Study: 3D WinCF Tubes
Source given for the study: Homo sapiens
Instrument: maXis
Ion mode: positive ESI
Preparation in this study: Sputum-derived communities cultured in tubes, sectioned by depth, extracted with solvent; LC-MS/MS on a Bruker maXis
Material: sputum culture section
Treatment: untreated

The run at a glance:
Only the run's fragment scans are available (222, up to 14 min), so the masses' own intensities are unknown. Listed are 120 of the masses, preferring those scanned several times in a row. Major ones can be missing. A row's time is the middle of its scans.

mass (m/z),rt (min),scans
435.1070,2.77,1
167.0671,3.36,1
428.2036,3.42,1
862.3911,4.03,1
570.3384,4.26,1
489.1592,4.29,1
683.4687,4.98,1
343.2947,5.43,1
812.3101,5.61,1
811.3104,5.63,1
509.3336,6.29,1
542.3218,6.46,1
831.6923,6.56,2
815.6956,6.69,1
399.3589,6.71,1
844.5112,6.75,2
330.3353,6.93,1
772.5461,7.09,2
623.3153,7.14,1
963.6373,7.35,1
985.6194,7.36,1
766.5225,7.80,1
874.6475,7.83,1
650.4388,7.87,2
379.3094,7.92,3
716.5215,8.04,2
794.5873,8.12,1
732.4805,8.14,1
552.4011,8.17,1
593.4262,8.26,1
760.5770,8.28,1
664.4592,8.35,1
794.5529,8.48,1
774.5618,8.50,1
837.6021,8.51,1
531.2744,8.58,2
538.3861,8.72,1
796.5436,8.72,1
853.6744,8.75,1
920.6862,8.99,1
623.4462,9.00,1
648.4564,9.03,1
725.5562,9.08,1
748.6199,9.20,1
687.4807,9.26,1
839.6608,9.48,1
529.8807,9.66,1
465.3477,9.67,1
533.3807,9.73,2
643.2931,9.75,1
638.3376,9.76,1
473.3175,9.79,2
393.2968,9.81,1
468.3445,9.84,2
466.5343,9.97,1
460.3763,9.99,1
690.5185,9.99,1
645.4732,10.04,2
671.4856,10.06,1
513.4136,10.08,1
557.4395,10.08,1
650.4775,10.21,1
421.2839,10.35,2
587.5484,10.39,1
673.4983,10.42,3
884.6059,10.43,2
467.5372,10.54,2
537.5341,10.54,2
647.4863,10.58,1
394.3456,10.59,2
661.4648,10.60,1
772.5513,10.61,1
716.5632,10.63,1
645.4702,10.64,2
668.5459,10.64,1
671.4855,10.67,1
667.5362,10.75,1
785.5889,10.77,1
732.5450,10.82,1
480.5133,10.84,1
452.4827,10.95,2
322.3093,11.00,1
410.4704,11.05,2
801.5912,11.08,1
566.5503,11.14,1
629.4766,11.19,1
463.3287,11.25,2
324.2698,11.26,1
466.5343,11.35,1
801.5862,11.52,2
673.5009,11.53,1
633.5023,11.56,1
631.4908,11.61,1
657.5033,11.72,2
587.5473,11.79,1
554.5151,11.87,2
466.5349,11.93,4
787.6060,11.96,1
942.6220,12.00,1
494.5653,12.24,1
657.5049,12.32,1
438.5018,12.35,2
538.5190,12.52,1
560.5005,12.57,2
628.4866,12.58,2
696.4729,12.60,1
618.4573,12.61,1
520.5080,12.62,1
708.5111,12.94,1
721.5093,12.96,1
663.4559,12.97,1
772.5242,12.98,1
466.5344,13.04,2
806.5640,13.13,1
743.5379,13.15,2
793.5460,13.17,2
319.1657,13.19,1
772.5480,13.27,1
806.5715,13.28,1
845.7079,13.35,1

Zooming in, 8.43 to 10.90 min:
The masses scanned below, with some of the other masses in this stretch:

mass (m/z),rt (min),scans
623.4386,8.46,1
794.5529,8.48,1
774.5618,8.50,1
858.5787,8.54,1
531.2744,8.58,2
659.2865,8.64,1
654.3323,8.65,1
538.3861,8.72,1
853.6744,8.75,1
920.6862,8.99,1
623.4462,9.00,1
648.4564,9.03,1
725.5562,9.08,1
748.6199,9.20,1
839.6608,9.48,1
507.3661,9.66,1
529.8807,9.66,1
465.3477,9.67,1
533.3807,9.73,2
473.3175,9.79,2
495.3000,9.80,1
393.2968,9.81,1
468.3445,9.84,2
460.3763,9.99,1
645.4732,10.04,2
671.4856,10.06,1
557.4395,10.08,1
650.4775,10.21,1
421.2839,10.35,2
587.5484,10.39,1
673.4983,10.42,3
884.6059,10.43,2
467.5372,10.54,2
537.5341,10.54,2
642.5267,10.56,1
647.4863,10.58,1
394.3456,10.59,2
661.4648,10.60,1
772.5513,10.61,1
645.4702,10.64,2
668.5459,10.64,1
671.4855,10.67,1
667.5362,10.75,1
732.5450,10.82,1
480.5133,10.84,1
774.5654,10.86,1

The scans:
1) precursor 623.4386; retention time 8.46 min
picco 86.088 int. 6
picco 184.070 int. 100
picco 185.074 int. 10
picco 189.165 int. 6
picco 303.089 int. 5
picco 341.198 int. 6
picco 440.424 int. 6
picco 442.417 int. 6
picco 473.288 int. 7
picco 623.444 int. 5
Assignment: Best ion formula, uncertain: C31H64N2O8P+. This scan alone may not settle the call.

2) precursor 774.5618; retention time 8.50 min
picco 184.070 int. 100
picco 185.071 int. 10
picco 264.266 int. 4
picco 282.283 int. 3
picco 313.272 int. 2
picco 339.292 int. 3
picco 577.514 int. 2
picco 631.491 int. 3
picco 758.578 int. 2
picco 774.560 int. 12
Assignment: Best ion formula, uncertain: C42H81NO9P+. This scan alone may not settle the call.

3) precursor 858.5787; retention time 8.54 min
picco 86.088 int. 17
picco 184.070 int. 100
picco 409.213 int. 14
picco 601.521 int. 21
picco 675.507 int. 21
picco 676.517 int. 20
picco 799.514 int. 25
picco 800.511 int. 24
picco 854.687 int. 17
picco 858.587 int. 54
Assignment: Best ion formula, uncertain: C46H85NO11P+. This scan alone may not settle the call.

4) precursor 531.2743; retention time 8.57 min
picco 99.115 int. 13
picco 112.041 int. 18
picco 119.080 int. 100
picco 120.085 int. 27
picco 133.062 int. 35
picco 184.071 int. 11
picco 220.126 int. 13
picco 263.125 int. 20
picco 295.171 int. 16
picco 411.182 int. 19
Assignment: Low-mass fragments fit 119.080 C4H11N2O2+, 99.115 C7H15+. Formula: undetermined. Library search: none.

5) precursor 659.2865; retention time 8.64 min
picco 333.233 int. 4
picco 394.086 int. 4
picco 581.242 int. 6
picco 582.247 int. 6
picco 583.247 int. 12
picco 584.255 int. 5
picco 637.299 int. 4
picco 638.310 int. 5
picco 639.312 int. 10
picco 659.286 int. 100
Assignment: Losses from the precursor: C2H5NO2 to 584.255, C6H6 to 581.242. Formula: undetermined. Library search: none.

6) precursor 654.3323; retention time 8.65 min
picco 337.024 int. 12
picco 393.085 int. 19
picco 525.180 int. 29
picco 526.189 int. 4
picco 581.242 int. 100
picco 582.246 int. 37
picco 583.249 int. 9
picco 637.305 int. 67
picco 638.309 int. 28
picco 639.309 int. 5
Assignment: Best ion formula, uncertain: C33H54NO8P2+. The call may need more than this one scan.
Annotated peaks: 637.305: C33H51O8P2+ loss of NH3; 581.242: C29H43O8P2+ loss of C4H11N; 525.180: C25H35O8P2+ loss of C8H19N; 393.085: C15H23O8P2+
Ranked candidates for C33H50O8P2 [M+NH4]+: CC(C)(C)c1ccc(OP2(=O)OCC3(CO2)COP(=O)(Oc2ccc(C(C)(C)C)cc2C(C)(C)C)OC3)c(C(C)(C)C)c1 (30%); other (70%)

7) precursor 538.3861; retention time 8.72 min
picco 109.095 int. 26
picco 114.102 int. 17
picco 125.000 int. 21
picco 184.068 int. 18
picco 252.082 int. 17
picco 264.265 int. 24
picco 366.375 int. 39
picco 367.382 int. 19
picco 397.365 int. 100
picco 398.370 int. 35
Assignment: Best ion formula, uncertain: C27H57NO7P+.

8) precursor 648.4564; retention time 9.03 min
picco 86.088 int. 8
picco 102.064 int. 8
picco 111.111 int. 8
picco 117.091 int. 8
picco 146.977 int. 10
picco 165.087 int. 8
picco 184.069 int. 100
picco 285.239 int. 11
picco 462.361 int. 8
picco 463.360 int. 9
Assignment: Best ion formula, uncertain: C34H67NO8P+. This scan alone may not settle the call.

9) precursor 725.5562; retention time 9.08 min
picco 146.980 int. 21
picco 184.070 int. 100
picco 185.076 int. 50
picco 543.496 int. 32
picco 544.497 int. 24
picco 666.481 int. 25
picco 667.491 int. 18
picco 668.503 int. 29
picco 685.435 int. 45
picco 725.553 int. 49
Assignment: Best ion formula, uncertain: C41H78N2O6P+.

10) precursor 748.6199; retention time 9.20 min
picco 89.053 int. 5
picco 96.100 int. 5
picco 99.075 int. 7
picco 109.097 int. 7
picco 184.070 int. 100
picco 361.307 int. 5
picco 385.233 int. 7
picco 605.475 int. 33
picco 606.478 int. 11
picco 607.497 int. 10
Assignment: Best ion formula, uncertain: C42H87NO7P+.

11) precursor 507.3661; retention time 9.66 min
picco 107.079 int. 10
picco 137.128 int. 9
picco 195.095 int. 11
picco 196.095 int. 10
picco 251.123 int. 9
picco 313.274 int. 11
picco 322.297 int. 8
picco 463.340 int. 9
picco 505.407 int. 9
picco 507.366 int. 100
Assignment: Best ion formula, uncertain: C28H52NaO6+. The call may need more than this one scan.

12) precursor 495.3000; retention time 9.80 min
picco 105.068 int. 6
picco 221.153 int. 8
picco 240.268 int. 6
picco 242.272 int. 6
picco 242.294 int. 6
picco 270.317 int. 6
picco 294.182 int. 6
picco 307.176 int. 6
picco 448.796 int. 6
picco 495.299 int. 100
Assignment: Best ion formula, uncertain: C29H45NaO3P+. Another ion of the same compound would help confirm this.

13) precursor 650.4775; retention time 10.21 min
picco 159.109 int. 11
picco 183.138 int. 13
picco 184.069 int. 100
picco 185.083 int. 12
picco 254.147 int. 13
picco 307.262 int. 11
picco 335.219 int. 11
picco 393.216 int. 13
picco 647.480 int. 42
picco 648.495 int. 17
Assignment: Best ion formula, uncertain: C34H69NO8P+. This scan alone may not settle the call.

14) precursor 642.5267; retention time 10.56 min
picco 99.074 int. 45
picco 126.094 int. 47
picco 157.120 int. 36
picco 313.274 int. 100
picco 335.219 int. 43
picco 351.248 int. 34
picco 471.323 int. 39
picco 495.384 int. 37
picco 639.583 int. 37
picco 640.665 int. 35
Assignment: Formula: undetermined. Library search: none.

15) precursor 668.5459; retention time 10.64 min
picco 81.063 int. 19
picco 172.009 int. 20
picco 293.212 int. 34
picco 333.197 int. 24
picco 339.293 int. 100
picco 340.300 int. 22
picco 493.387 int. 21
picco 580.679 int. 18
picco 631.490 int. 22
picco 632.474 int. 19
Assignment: Best ion formula, uncertain: C39H74NO7+. The call may need more than this one scan.

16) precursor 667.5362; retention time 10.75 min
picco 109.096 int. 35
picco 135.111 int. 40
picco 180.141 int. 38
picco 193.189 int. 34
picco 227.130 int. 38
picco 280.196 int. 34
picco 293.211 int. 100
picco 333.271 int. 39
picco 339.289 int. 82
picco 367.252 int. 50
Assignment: Low-mass fragments fit 135.111 C5H15N2O2+. Formula: undetermined. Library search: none.

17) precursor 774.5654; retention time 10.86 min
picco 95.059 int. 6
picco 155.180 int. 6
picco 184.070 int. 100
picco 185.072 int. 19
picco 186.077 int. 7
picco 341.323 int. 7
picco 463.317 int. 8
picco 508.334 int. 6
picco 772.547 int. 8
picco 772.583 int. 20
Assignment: Best ion formula, uncertain: C42H81NO9P+.

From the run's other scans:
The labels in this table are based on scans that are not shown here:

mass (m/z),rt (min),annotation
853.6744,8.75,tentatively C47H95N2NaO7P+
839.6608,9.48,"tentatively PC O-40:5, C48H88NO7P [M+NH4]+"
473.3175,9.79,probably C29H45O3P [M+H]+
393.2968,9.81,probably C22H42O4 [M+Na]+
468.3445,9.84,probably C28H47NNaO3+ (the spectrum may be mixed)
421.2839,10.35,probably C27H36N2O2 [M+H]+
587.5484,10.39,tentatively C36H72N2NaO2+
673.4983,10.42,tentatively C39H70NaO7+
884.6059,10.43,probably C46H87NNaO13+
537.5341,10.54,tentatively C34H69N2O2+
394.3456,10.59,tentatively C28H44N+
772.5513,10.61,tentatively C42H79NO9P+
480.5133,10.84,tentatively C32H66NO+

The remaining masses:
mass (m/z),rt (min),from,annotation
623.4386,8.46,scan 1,tentatively C31H64N2O8P+
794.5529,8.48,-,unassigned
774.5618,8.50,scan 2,tentatively C42H81NO9P+
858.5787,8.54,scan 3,tentatively C46H85NO11P+
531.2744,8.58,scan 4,unassigned
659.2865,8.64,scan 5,unassigned
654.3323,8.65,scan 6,tentatively C33H54NO8P2+
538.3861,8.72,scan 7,tentatively C27H57NO7P+
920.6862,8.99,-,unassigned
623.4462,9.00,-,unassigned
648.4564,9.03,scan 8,tentatively C34H67NO8P+
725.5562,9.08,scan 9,tentatively C41H78N2O6P+
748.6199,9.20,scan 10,tentatively C42H87NO7P+
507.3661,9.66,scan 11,tentatively C28H52NaO6+
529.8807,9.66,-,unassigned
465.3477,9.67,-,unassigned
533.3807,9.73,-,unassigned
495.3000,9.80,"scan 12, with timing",probably [M+Na]+ of the molecule that gives 473.3175 (C29H45O3P)
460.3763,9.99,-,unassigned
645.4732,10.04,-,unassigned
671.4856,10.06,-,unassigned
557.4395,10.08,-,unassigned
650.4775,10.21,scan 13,tentatively C34H69NO8P+
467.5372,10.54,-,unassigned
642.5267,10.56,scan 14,unassigned
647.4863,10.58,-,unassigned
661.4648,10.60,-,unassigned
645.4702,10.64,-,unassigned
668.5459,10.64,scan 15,tentatively C39H74NO7+
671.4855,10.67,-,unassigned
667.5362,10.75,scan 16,unassigned
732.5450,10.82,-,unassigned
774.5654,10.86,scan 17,tentatively C42H81NO9P+

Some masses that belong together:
- At 9.79 min, 2 masses probably come from one molecule, C29H45O3P: 473.3175 [M+H]+ and 495.3000 [M+Na]+.